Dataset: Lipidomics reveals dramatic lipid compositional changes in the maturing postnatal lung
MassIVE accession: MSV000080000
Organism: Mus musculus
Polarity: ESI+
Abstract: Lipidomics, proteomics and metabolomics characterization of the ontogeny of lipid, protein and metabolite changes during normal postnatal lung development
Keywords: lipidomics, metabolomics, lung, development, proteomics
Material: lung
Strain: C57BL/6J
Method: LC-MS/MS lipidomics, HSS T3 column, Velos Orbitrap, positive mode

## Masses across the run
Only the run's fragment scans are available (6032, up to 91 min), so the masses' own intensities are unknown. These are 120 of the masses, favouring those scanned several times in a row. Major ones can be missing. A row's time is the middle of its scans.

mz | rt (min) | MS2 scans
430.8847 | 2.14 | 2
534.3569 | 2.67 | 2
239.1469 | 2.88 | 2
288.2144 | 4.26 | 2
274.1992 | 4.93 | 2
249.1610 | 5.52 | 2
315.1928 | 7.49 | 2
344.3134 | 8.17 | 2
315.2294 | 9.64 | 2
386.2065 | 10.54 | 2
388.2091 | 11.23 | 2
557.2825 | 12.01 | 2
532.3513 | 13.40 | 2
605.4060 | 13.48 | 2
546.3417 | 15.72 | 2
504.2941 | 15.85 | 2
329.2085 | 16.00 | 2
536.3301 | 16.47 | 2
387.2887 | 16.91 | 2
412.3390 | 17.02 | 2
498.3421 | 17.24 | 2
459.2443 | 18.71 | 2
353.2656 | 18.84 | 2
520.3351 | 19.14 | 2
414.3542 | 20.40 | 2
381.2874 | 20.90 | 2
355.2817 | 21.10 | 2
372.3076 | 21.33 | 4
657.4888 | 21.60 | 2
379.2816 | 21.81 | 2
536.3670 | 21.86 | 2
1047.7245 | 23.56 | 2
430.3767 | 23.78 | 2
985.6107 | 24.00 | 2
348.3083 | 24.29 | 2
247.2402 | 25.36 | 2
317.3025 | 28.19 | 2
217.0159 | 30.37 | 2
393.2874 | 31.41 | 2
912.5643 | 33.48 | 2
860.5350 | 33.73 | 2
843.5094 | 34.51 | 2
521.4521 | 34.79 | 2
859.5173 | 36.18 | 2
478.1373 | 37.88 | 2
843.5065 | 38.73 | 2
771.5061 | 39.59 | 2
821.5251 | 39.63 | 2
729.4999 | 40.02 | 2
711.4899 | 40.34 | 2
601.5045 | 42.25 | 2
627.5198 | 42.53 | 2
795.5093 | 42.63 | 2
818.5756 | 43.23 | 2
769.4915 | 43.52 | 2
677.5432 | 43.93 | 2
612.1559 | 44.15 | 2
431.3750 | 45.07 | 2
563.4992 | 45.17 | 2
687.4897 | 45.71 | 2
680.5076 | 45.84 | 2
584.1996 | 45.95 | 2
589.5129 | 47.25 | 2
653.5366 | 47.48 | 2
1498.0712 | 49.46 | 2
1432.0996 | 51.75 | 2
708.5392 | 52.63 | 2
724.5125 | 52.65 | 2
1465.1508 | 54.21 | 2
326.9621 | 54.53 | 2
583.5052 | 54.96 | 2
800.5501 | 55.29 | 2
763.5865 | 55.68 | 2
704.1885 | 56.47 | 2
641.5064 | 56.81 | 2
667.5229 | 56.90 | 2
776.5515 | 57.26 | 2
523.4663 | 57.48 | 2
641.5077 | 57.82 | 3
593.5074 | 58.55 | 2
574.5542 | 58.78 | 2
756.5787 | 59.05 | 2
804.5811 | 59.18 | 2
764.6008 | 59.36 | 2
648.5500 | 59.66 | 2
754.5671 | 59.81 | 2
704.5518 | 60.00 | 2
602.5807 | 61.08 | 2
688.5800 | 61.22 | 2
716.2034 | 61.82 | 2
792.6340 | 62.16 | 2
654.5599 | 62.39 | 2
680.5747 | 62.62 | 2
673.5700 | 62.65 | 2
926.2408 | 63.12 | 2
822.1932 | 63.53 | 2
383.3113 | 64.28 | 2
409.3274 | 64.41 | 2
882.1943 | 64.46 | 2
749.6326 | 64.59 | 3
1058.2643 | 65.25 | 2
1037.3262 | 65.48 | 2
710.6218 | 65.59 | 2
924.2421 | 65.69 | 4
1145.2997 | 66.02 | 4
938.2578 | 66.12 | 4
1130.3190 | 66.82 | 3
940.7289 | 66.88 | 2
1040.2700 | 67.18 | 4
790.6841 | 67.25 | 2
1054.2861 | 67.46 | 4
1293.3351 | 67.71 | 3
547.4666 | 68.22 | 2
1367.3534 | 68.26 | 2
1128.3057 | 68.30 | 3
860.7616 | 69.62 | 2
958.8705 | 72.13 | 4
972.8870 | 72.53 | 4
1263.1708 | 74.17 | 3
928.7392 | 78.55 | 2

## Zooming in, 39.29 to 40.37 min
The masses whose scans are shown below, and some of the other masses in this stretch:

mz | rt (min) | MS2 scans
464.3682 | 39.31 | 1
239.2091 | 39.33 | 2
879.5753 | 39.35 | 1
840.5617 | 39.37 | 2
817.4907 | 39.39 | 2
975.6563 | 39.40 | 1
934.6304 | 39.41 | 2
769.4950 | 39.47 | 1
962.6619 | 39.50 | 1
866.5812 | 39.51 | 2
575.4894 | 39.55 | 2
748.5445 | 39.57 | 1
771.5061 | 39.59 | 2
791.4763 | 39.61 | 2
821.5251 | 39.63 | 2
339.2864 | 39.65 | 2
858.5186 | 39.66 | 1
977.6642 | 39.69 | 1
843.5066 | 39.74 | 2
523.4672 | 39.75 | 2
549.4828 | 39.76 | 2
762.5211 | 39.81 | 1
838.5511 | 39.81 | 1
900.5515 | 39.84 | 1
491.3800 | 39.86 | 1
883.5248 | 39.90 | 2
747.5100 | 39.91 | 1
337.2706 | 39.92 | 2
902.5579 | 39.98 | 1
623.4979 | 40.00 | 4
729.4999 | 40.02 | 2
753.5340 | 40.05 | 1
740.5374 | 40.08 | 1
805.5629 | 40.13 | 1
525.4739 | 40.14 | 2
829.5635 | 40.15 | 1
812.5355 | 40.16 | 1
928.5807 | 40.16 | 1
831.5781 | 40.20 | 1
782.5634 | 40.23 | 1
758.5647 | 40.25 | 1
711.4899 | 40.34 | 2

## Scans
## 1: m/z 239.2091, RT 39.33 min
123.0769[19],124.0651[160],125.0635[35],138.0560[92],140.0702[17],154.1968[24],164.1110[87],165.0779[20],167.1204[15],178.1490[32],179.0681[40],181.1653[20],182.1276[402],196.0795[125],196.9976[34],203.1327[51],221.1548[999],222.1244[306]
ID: The ion is C14H27N2O+. This scan alone may not settle the call. Some main peaks are unassigned, so the spectrum may be mixed.

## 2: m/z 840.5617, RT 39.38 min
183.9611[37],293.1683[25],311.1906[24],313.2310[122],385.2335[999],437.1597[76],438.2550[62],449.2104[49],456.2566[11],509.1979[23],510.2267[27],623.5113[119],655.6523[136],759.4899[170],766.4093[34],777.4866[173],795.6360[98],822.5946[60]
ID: Ion formula probably C46H81NO10P+. The selected precursor is its M+2 isotope peak.

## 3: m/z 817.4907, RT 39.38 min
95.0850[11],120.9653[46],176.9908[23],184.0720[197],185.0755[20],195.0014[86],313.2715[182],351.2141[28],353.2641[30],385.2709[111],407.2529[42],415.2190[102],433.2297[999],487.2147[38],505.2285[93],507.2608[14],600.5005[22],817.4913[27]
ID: Ion formula probably C44H75NaO10P+.
Peak assignments:
m/z 195.0014 C3H9NaO6P+
m/z 313.2715 C19H37O3+
m/z 385.2709 C25H37O3+
m/z 415.2190 C19H37NaO6P+
m/z 433.2297 C19H39NaO7P+
m/z 505.2285 C25H39NaO7P+
m/z 817.4913 precursor

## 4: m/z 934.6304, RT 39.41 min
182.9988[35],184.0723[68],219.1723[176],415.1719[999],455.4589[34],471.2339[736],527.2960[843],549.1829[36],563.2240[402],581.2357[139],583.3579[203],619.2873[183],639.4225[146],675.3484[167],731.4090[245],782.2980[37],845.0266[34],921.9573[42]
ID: [M+NH4]+ of C56H84O10; best candidate, uncertain: CC(C)(C)c1cc(CCC(=O)OCC(CO)(COC(=O)CCc2cc(C(C)(C)C)c(O)c(C(C)(C)C)c2)COC(=O)CCc2cc(C(C)(C)C)c(O)c(C(C)(C)C)c2)cc(C(C)(C)C)c1O.
Peak assignments:
m/z 219.1723 C15H23O+
m/z 415.1719 C23H27O7+
m/z 471.2339 C27H35O7+
m/z 527.2960 C31H43O7+
m/z 581.2357 C32H37O10+
m/z 583.3579 C35H51O7+
m/z 639.4225 C39H59O7+
Structure candidates for C56H84O10 [M+NH4]+, most likely first:
CC(C)(C)c1cc(CCC(=O)OCC(CO)(COC(=O)CCc2cc(C(C)(C)C)c(O)c(C(C)(C)C)c2)COC(=O)CCc2cc(C(C)(C)C)c(O)c(C(C)(C)C)c2)cc(C(C)(C)C)c1O 0.69
none of these 0.31

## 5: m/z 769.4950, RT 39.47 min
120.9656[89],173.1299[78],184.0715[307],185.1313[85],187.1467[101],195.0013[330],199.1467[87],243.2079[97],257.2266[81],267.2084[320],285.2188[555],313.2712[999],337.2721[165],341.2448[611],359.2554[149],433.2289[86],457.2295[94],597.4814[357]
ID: Unknown.

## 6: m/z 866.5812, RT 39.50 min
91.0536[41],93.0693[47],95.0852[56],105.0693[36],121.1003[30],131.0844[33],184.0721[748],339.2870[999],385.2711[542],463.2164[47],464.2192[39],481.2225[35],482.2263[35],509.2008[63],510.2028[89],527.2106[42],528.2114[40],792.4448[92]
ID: Ion C48H85NO10P+, likely [M+H]+ of C48H84NO10P; structure open.
Peak assignments:
m/z 91.0536 C7H7+
m/z 93.0693 C7H9+
m/z 95.0852 C7H11+
m/z 184.0721 C5H15NO4P+
m/z 339.2870 C21H39O3+
m/z 385.2711 C25H37O3+

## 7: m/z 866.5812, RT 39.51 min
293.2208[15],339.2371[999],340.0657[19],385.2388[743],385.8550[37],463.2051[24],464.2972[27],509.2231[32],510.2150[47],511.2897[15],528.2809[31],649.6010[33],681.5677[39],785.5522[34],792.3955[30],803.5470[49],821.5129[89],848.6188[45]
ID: Ion C48H85NO10P+, likely [M+H]+ of C48H84NO10P; structure open. This scan alone may not settle the call.
Peak assignments:
m/z 339.2371 C19H33NO4+•
m/z 385.2388 C27H31NO+•

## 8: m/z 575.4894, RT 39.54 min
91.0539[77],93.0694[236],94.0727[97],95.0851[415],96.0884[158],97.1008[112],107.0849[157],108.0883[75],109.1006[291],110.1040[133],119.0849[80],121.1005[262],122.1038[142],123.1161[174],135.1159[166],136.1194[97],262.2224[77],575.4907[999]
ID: By mass alone: 135.1159 C10H15+, 123.1161 C9H15+, 121.1005 C9H13+, 119.0849 C9H11+, 109.1006 C8H13+, 107.0849 C8H11+, 97.1008 C7H13+, 95.0851 C7H11+, 93.0694 C7H9+, 91.0539 C7H7+. Possible markers: 91.0539 (benzyl or tropylium).

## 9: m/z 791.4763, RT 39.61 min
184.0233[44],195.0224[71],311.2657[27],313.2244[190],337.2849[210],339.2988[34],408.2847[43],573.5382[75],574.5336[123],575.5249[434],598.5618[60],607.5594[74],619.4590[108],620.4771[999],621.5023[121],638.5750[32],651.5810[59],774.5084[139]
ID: Ion formula probably C42H73NaO10P+. Class: Glycerophospholipids.
Peak assignments:
m/z 620.4771 C41H64O4+•
m/z 621.5023 C36H70NaO6+

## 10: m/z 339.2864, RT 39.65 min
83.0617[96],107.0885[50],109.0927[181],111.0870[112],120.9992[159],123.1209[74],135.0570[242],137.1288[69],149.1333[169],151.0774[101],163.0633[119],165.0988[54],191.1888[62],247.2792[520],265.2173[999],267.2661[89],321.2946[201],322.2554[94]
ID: The ion is C21H39O3+. This scan alone may not settle the call. Some main peaks are unassigned, so the spectrum may be mixed.

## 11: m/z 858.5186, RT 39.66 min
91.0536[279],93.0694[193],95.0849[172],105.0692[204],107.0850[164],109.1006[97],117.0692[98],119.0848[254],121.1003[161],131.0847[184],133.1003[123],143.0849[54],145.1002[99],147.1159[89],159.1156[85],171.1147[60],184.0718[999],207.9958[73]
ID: Ion C48H77NO10P+, likely [M+H]+ of C48H76NO10P; structure open.
Peak assignments:
m/z 91.0536 C7H7+
m/z 93.0694 C7H9+
m/z 95.0849 C7H11+
m/z 105.0692 C8H9+
m/z 107.0850 C8H11+
m/z 109.1006 C8H13+
m/z 117.0692 C9H9+
m/z 119.0848 C9H11+
m/z 121.1003 C9H13+
m/z 131.0847 C10H11+
m/z 133.1003 C10H13+
m/z 143.0849 C11H11+
m/z 145.1002 C11H13+
m/z 147.1159 C11H15+
m/z 159.1156 C12H15+
m/z 184.0718 C5H15NO4P+

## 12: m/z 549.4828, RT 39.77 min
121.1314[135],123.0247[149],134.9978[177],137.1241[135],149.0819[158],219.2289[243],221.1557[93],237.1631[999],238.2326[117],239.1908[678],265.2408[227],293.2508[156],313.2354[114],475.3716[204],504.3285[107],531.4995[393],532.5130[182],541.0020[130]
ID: The ion is C35H65O4+. This scan alone may not settle the call.

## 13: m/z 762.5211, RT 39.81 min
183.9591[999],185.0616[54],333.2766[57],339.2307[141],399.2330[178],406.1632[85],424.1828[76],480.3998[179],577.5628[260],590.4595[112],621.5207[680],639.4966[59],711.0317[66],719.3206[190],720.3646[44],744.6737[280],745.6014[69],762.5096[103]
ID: Ion formula probably C40H77NO10P+. This scan alone may not settle the call.

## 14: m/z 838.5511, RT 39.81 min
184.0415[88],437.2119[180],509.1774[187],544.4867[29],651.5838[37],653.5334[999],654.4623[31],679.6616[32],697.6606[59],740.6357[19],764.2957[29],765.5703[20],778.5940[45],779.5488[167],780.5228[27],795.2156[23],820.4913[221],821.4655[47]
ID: Ion formula probably C46H81NO10P+. This scan alone may not settle the call.

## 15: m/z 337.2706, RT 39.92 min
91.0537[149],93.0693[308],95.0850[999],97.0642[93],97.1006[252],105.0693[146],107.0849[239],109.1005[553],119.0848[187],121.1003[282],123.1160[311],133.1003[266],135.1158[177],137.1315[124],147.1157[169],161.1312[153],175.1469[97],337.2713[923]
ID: Probably MG 18:2, C21H38O4, as [M+H-H2O]+.
Peak assignments:
m/z 91.0537 C7H7+
m/z 93.0693 C7H9+
m/z 95.0850 C7H11+
m/z 97.0642 C6H9O+
m/z 97.1006 C7H13+
m/z 105.0693 C8H9+
m/z 107.0849 C8H11+
m/z 109.1005 C8H13+
m/z 119.0848 C9H11+
m/z 121.1003 C9H13+
m/z 123.1160 C9H15+
m/z 133.1003 C10H13+
m/z 135.1158 C10H15+
m/z 137.1315 C10H17+
m/z 147.1157 C11H15+
m/z 161.1312 C12H17+
m/z 175.1469 C13H19+
m/z 337.2713 precursor

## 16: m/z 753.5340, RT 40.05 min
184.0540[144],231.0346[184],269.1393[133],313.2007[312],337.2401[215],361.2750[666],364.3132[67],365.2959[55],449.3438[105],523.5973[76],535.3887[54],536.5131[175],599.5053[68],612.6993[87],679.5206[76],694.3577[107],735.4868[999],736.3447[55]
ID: Ion formula probably C38H78N2O10P+. This scan alone may not settle the call.
Peak assignments:
m/z 449.3438 C24H49O7+
m/z 679.5206 C37H76O8P+ (loss of CH2N2O2)

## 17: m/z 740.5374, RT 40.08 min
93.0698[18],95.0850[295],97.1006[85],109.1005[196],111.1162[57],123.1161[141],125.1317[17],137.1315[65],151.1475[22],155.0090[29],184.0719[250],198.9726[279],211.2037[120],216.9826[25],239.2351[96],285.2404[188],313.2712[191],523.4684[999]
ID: Ion formula probably C38H79NO10P+.
Peak assignments:
m/z 95.0850 C7H11+
m/z 97.1006 C7H13+
m/z 109.1005 C8H13+
m/z 111.1162 C8H15+
m/z 123.1161 C9H15+
m/z 137.1315 C10H17+
m/z 184.0719 C5H15NO4P+
m/z 211.2037 C14H27O+
m/z 239.2351 C16H31O+
m/z 285.2404 C17H33O3+
m/z 313.2712 C19H37O3+
m/z 523.4684 C33H63O4+

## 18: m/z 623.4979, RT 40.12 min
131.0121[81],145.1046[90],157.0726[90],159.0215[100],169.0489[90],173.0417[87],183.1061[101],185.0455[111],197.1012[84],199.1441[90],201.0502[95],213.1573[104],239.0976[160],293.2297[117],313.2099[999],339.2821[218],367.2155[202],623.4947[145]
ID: The ion is C41H67O4+. This scan alone may not settle the call. Some main peaks are unassigned, so the spectrum may be mixed.

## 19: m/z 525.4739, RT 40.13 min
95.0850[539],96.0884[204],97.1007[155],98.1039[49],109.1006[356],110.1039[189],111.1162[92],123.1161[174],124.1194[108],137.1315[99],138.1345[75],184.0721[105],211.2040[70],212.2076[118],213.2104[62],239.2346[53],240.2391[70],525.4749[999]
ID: By mass alone: 137.1315 C10H17+, 123.1161 C9H15+, 111.1162 C8H15+, 109.1006 C8H13+, 97.1007 C7H13+, 95.0850 C7H11+.

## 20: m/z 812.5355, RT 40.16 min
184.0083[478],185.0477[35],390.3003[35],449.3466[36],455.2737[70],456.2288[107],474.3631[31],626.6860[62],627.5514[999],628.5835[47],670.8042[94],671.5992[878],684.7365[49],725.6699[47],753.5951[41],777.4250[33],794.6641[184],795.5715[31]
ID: Ion formula probably C44H79NO10P+. This ion alone may not settle the call.

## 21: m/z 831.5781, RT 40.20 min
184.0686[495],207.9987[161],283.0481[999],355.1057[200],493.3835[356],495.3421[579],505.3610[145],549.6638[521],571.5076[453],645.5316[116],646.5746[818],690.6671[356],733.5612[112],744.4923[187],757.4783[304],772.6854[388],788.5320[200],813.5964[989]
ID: Ion formula probably C44H84N2O10P+.

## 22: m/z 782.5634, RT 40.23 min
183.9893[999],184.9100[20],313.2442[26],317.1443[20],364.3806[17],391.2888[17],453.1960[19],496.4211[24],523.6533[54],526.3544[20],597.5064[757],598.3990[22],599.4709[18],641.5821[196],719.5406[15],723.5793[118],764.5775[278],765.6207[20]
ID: Ion formula probably C44H81NO8P+.

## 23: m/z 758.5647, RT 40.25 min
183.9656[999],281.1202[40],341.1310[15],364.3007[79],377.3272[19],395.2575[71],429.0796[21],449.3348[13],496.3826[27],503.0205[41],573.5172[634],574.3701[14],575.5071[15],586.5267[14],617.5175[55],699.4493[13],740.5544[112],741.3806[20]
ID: Ion formula probably C42H81NO8P+. This scan alone may not settle the call.

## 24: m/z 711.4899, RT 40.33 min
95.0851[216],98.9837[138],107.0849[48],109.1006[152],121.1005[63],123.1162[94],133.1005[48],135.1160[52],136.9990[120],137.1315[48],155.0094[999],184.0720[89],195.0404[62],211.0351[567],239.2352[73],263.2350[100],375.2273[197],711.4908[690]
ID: Formula candidates: C40H72O8P+ 0.72. The first would be C40H71O8P as [M+H]+. Assuming C40H72O8P+: peaks explained: 375.2273 C19H36O5P+, 263.2350 C18H31O+, 239.2352 C16H31O+, 211.0351 C6H12O6P+, 195.0404 C6H12O5P+, 155.0094 C3H8O5P+, 137.1315 C10H17+, 136.9990 C3H6O4P+, 135.1160 C10H15+, 133.1005 C10H13+, 123.1162 C9H15+, 121.1005 C9H13+, 109.1006 C8H13+, 107.0849 C8H11+, 98.9837 H4O4P+, 95.0851 C7H11+.

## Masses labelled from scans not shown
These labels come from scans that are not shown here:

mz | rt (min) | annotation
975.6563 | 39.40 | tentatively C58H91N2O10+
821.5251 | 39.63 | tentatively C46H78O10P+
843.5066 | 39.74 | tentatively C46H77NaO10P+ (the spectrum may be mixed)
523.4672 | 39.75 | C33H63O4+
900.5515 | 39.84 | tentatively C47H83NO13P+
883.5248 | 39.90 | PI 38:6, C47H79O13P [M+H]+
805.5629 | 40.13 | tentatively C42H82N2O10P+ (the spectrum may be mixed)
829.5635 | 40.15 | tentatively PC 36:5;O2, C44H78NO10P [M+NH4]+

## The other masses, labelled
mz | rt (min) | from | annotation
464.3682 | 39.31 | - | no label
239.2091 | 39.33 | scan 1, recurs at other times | probably C14H27N2O+ (the spectrum may be mixed) (perhaps background, or a peak's tail)
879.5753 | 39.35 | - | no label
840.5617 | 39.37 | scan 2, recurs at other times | perhaps an isotope peak of C46H81NO10P+ (perhaps background, or a peak's tail)
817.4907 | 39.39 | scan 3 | tentatively C44H75NaO10P+
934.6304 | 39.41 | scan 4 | tentatively CC(C)(C)c1cc(CCC(=O)OCC(CO)(COC(=O)CCc2cc(C(C)(C)C)c(O)c(C(C)(C)C)c2)COC(=O)CCc2cc(C(C)(C)C)c(O)c(C(C)(C)C)c2)cc(C(C)(C)C)c1O, C56H84O10 [M+NH4]+, usually a lab contaminant
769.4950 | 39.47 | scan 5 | no label
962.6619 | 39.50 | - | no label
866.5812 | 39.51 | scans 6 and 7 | probably C48H84NO10P [M+H]+
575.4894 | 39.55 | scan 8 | no label
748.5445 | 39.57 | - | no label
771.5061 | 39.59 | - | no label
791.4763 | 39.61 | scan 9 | tentatively C42H73NaO10P+
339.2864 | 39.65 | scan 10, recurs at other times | probably C21H39O3+ (the spectrum may be mixed) (perhaps background, or a peak's tail)
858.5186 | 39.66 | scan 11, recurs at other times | probably C48H76NO10P [M+H]+ (perhaps background, or a peak's tail)
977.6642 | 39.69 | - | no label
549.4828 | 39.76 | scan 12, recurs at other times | probably C35H65O4+ (perhaps background, or a peak's tail)
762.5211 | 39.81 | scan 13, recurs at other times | tentatively C40H77NO10P+ (perhaps background, or a peak's tail)
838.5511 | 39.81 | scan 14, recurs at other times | tentatively C46H81NO10P+ (perhaps background, or a peak's tail)
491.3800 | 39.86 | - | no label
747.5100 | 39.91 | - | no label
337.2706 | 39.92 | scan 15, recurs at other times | likely MG 18:2, C21H38O4 [M+H-H2O]+ (perhaps background, or a peak's tail)
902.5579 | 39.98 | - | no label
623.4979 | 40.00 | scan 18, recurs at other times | probably C41H67O4+ (the spectrum may be mixed) (perhaps background, or a peak's tail)
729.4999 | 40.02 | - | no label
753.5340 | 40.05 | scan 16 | tentatively C38H78N2O10P+
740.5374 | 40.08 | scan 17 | tentatively C38H79NO10P+
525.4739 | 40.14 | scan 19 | no label
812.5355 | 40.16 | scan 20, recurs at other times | tentatively C44H79NO10P+ (perhaps background, or a peak's tail)
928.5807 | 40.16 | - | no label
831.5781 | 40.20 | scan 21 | tentatively C44H84N2O10P+
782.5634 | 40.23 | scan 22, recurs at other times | tentatively C44H81NO8P+ (perhaps background, or a peak's tail)
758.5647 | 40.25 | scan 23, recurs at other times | tentatively C42H81NO8P+ (perhaps background, or a peak's tail)
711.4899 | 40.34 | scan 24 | no label